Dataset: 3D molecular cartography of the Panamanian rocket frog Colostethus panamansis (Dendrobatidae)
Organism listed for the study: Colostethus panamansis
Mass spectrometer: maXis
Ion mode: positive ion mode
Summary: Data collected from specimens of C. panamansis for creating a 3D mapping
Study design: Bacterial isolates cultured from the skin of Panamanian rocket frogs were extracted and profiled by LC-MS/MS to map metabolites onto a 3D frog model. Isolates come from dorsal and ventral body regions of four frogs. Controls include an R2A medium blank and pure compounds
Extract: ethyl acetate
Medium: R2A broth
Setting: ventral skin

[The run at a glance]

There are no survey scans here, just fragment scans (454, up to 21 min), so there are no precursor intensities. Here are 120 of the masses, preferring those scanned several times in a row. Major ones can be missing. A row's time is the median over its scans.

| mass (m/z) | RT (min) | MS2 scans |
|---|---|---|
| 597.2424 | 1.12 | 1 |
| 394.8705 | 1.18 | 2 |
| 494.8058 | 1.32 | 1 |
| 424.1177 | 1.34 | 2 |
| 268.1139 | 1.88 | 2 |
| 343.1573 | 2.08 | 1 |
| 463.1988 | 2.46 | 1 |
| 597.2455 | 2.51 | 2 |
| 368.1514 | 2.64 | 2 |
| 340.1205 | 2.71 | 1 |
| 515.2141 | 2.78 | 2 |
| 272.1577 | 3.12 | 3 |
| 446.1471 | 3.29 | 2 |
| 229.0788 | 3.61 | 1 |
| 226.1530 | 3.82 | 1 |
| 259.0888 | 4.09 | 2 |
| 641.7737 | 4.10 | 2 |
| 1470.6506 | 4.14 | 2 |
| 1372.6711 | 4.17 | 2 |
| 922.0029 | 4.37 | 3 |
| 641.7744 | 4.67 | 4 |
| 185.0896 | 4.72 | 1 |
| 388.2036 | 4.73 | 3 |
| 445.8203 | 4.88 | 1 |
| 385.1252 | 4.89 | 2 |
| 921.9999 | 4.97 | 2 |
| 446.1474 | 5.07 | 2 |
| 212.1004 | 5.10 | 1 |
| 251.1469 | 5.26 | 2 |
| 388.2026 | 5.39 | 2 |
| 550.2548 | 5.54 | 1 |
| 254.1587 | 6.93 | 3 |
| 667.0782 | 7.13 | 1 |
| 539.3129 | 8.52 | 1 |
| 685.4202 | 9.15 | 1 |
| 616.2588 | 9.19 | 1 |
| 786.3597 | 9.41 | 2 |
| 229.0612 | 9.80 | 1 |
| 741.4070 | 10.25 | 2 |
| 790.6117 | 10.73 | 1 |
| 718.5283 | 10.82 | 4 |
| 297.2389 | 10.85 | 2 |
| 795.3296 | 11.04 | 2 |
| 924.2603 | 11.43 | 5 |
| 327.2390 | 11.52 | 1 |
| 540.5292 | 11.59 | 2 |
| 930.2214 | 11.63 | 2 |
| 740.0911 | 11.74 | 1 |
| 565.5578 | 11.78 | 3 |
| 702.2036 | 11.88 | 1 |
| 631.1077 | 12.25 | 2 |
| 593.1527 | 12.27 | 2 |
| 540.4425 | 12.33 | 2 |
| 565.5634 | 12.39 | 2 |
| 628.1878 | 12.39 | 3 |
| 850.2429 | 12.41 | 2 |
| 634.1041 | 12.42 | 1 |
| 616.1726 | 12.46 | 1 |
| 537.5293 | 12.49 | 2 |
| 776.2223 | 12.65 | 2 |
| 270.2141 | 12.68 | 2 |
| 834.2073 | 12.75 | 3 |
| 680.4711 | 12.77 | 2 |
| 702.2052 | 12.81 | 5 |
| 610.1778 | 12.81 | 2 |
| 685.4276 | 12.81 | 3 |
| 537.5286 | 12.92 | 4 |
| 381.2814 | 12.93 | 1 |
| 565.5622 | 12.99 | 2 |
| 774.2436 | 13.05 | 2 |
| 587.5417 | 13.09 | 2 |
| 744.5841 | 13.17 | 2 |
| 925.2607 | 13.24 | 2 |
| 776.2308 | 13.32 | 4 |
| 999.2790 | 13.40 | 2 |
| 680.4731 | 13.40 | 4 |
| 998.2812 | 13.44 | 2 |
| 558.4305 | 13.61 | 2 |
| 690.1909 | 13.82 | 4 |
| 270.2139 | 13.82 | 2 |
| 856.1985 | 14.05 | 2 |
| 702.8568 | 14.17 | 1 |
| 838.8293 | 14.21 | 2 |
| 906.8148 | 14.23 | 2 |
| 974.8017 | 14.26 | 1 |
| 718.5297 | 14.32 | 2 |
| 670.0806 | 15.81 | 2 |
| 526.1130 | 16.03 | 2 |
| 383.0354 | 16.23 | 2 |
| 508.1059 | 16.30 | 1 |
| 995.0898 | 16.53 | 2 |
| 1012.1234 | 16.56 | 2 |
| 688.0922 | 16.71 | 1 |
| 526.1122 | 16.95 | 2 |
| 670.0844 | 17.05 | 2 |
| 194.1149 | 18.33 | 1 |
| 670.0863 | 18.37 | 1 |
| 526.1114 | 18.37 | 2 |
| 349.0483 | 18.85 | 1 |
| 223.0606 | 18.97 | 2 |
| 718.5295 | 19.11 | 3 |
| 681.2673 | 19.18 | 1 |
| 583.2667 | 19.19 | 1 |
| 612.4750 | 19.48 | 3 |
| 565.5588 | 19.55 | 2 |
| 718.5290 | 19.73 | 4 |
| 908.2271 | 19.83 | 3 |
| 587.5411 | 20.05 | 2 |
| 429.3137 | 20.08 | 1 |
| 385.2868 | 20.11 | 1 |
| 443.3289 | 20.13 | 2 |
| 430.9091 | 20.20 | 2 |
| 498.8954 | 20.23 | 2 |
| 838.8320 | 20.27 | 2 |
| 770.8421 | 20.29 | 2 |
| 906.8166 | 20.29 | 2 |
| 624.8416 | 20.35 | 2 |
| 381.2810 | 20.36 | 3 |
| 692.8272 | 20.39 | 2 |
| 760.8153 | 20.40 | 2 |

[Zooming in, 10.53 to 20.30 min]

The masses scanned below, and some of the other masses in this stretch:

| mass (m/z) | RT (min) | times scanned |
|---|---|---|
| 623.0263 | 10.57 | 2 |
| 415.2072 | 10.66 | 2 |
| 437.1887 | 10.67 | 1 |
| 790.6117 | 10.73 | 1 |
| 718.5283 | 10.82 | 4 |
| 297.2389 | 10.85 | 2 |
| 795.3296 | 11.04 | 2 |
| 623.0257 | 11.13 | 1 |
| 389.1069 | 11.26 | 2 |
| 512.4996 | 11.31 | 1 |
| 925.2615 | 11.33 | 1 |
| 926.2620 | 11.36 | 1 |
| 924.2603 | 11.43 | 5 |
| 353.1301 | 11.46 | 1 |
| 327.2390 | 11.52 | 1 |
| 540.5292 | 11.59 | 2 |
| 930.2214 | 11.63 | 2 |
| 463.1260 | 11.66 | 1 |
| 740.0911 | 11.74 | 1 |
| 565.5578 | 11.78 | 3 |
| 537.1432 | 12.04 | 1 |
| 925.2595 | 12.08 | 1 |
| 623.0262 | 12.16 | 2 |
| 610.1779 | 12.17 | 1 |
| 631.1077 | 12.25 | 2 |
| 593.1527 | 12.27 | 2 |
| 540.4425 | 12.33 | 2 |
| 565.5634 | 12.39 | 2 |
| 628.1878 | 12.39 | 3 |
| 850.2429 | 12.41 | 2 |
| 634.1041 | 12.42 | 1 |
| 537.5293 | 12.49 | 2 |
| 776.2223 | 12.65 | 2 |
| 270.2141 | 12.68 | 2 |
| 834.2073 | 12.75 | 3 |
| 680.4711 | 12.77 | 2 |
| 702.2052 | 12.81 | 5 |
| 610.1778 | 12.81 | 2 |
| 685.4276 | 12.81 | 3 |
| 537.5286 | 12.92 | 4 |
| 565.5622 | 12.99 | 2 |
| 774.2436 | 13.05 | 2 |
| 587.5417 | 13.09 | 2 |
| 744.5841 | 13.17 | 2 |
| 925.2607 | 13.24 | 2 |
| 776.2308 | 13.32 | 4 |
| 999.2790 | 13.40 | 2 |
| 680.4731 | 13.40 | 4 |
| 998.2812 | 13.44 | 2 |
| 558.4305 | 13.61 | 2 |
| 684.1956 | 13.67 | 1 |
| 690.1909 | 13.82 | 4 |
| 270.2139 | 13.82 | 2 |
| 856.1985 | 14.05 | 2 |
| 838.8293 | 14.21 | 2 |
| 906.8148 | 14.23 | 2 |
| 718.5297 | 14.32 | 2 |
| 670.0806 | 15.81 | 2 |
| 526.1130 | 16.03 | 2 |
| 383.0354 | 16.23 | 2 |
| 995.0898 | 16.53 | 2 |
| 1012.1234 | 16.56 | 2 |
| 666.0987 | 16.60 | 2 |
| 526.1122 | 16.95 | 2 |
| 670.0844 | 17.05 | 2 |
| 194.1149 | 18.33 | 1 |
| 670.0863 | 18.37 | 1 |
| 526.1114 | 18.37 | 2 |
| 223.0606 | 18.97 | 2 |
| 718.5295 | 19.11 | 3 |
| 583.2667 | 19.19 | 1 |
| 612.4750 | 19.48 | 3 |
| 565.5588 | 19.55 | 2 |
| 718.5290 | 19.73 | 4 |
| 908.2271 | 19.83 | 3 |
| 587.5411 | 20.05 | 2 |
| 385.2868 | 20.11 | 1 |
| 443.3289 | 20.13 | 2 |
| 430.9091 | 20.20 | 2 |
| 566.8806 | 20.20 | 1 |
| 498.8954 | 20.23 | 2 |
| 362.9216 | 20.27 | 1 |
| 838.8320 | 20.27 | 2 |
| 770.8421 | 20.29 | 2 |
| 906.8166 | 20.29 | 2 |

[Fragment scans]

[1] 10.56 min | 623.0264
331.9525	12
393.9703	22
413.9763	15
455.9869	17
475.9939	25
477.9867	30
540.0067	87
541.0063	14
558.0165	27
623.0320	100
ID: Reads as inorganic or metal-containing ion.

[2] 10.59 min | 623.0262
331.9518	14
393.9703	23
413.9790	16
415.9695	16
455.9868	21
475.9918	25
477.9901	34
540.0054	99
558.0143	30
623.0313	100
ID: Reads as inorganic or metal-containing ion.

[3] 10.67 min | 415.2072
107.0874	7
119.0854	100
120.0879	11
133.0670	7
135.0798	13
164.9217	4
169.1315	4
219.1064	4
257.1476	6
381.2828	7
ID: Ion formula probably C22H32NaO6+.
Peak formulas, by exact mass:
  m/z 119.0854 C9H11+
  m/z 107.0874 C8H11+

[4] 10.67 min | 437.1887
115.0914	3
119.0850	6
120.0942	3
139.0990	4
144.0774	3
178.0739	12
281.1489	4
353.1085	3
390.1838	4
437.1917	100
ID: Ion formula probably C24H30NaO6+. Another ion of the same compound would help confirm this.
Peak formulas, by exact mass:
  m/z 437.1917 precursor
  m/z 281.1489 C17H22NaO2+

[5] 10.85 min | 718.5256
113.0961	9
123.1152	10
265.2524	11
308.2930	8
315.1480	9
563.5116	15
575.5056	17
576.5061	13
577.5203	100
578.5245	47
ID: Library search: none. Ranked ion formulas (unconfirmed): C42H72NO8+, score 0.23.

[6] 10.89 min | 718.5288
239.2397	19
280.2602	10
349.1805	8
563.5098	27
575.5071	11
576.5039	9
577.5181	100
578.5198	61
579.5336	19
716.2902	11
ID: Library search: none. Ranked ion formulas (unconfirmed): C42H72NO8+, score 0.23.

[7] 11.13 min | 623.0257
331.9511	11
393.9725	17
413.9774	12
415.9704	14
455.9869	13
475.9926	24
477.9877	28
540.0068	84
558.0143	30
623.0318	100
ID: Reads as inorganic or metal-containing ion.

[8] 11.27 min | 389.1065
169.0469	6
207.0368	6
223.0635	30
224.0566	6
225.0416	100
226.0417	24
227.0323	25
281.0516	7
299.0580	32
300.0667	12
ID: Reads as siloxane background ion.

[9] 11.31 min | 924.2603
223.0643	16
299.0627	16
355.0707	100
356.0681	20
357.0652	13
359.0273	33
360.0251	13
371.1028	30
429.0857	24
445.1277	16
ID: Reads as siloxane background ion.

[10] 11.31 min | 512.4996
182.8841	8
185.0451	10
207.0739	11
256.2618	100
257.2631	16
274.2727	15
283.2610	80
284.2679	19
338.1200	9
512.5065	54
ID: Ion formula probably C32H66NO3+. A better scan would help confirm this.
Peak formulas, by exact mass:
  m/z 512.5065 precursor
  m/z 283.2610 C18H35O2+
  m/z 274.2727 C16H36NO2+
  m/z 256.2618 C16H34NO+

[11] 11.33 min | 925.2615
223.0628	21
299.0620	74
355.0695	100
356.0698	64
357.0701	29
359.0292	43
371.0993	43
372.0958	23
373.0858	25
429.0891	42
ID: Reads as siloxane background ion.

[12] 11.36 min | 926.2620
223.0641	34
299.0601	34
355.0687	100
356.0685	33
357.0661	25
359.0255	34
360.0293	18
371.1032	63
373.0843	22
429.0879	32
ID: Reads as siloxane background ion.

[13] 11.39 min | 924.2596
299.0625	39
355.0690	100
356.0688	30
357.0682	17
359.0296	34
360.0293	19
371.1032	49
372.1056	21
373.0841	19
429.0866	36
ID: Reads as siloxane background ion.

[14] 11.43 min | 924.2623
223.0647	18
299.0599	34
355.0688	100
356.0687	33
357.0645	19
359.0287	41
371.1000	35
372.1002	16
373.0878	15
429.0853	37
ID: Reads as siloxane background ion.

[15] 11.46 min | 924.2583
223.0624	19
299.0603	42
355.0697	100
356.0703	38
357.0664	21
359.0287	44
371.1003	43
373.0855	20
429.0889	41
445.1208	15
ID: Reads as siloxane background ion.

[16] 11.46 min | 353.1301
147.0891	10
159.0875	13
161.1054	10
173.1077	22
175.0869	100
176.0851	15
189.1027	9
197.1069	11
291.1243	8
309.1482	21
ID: Ion formula probably C16H21N2O7+. A better scan would help confirm this.
Structure candidates for C16H20N2O7 [M+H]+, most likely first:
  Cc1cc2nc(C(=O)O)c(=O)n(CC(O)C(O)C(O)CO)c2cc1C (0.30)
  other (0.70)
Peak formulas, by exact mass:
  m/z 309.1482 C15H21N2O5+ (loss of CO2)
  m/z 197.1069 C13H13N2+
  m/z 189.1027 C11H13N2O+
  m/z 175.0869 C10H11N2O+
  m/z 173.1077 C11H13N2+

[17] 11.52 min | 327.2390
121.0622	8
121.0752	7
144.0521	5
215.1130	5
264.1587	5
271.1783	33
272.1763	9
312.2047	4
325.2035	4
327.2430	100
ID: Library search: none. Ranked ion formulas (unconfirmed): C16H31N4O3+, score 0.09. Mass differences fit C4H8 to 271.1783.

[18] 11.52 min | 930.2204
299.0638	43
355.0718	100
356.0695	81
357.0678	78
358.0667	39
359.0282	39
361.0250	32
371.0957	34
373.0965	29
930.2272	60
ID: Reads as siloxane background ion. A better scan would help confirm this.

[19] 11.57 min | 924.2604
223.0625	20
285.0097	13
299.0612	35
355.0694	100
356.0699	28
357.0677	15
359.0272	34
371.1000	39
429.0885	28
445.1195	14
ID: Reads as siloxane background ion.

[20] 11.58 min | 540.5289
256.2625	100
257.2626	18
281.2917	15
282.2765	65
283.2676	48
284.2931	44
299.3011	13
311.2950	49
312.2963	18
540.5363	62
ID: Ion formula probably C34H70NO3+. A better scan would help confirm this.
Peak formulas, by exact mass:
  m/z 540.5363 precursor
  m/z 311.2950 C20H39O2+
  m/z 284.2931 C18H38NO+
  m/z 282.2765 C18H36NO+
  m/z 256.2625 C16H34NO+

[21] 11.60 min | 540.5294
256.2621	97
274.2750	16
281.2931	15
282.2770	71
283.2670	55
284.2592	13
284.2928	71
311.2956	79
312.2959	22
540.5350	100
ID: Ion formula probably C34H70NO3+. A better scan would help confirm this.
Peak formulas, by exact mass:
  m/z 540.5350 precursor
  m/z 311.2956 C20H39O2+
  m/z 284.2928 C18H38NO+
  m/z 284.2592 C17H34NO2+
  m/z 282.2770 C18H36NO+
  m/z 274.2750 C16H36NO2+
  m/z 256.2621 C16H34NO+

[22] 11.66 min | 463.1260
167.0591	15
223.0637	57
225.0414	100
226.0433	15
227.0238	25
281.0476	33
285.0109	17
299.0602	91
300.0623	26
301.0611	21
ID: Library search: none. Formula: undetermined.

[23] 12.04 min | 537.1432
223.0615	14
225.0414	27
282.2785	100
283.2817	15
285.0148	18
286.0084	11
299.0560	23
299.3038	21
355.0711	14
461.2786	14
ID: Reads as siloxane background ion. A better scan would help confirm this.

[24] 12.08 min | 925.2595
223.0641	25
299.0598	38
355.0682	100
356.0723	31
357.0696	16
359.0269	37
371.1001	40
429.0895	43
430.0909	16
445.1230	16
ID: Reads as siloxane background ion.

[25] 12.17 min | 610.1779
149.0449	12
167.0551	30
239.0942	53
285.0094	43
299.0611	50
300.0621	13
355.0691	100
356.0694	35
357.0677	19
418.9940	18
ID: Reads as siloxane background ion.

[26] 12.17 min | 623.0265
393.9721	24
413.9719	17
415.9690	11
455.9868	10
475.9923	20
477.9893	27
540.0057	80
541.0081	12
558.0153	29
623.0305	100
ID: Reads as inorganic or metal-containing ion.

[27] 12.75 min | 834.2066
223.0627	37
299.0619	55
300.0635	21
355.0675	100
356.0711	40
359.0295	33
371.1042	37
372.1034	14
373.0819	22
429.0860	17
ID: Reads as siloxane background ion.

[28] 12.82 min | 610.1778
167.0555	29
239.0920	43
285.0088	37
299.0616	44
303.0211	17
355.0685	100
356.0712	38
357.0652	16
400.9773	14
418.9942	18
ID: Reads as siloxane background ion.

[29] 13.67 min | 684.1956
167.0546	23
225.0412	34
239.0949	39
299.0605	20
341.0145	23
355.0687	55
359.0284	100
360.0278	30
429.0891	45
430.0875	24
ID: Reads as siloxane background ion. A better scan would help confirm this.

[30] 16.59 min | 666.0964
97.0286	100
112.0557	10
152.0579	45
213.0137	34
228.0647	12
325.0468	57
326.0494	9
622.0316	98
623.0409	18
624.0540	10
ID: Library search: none. Ranked ion formulas (unconfirmed): C19H30N3O19P2+, score 0.23. Mass differences fit C3H6 to 624.0540.

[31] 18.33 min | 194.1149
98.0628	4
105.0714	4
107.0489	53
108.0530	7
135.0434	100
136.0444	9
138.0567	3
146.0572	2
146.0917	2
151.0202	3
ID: Composition C11H16NO2+; not identified further.
Peak formulas, by exact mass:
  m/z 135.0434 C8H7O2+ (loss of C3H9N)
  m/z 107.0489 C7H7O+ (loss of C4H9NO)
  m/z 105.0714 C8H9+ (loss of C3H7NO2)

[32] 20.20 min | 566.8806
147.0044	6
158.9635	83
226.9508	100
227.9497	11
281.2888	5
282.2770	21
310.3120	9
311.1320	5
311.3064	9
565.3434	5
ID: Reads as inorganic or metal-containing ion. A better scan would help confirm this.

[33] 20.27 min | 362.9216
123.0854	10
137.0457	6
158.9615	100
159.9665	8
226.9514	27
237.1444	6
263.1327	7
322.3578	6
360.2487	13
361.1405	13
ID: Probably not a sample metabolite as such: salt cluster ion, C5HO6F6Na4+.

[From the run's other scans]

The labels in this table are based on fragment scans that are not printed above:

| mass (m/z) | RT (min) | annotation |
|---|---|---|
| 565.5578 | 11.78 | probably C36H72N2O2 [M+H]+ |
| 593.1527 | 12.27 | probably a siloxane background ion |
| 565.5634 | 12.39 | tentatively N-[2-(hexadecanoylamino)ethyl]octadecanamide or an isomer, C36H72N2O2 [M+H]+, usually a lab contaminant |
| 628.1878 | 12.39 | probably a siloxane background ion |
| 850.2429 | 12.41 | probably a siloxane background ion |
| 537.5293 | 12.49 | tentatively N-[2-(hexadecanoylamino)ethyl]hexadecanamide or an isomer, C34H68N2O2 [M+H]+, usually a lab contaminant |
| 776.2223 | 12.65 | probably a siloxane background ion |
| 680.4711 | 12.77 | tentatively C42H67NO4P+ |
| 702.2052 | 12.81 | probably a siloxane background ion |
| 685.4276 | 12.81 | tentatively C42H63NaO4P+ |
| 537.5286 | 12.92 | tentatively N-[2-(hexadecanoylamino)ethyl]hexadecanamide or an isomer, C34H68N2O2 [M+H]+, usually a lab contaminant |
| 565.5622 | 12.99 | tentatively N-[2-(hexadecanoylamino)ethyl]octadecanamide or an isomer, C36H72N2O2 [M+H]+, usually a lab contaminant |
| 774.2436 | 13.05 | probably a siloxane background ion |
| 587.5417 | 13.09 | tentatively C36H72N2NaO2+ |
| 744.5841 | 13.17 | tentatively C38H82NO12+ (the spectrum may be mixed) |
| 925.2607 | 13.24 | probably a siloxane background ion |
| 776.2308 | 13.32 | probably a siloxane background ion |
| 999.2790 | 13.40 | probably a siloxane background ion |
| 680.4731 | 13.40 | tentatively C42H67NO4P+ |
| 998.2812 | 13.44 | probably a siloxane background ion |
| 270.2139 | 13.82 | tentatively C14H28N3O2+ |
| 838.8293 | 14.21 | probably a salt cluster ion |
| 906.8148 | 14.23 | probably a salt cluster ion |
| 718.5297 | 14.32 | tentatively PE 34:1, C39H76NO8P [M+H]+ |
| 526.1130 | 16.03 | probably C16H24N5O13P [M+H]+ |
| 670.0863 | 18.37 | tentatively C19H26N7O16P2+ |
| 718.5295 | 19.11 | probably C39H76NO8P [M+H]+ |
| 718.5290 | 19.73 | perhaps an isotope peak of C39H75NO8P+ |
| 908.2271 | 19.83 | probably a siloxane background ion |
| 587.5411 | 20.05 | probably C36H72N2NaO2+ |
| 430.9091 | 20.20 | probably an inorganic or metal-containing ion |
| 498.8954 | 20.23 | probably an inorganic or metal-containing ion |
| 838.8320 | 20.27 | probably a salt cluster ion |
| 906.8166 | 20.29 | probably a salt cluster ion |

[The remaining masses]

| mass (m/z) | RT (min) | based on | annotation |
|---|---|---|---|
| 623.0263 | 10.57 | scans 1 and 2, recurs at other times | probably an inorganic or metal-containing ion (perhaps background, or a peak's tail) |
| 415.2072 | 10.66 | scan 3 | tentatively C22H32NaO6+ |
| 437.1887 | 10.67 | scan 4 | tentatively C24H30NaO6+ |
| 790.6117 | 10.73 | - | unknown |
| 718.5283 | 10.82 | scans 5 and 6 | unknown |
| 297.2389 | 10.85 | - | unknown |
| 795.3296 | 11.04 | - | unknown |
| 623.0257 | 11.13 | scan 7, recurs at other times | probably an inorganic or metal-containing ion (perhaps background, or a peak's tail) |
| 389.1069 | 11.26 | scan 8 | probably a siloxane background ion |
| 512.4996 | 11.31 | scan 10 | tentatively C32H66NO3+ |
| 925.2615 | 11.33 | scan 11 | probably a siloxane background ion |
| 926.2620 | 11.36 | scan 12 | probably a siloxane background ion |
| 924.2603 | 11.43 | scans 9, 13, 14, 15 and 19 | probably a siloxane background ion |
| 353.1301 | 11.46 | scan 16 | tentatively C16H21N2O7+ |
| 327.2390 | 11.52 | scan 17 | unknown |
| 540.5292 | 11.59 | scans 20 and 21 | tentatively C34H70NO3+ |
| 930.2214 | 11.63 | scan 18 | probably a siloxane background ion |
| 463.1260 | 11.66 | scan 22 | unknown |
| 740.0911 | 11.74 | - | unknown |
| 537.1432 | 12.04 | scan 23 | probably a siloxane background ion |
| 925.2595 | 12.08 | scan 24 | probably a siloxane background ion |
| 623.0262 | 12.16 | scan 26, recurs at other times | probably an inorganic or metal-containing ion (perhaps background, or a peak's tail) |
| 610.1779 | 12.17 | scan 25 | probably a siloxane background ion |
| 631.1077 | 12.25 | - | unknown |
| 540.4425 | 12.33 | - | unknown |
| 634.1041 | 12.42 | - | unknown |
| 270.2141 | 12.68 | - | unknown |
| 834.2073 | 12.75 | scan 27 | probably a siloxane background ion |
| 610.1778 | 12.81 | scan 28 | probably a siloxane background ion |
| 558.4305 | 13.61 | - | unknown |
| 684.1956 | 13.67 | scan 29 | probably a siloxane background ion |
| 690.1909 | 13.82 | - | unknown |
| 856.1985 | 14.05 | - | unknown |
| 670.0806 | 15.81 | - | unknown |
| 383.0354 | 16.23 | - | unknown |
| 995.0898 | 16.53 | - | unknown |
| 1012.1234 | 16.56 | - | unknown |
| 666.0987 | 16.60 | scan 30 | unknown |
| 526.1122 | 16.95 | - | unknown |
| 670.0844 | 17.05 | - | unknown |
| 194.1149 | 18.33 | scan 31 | C11H16NO2+ |
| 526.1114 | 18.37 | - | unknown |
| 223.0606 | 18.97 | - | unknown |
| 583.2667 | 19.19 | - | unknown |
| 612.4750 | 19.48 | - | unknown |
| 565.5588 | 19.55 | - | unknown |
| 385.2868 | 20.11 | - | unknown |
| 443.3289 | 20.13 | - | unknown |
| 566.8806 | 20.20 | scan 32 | probably an inorganic or metal-containing ion |
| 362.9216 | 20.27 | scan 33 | probably a salt cluster ion |
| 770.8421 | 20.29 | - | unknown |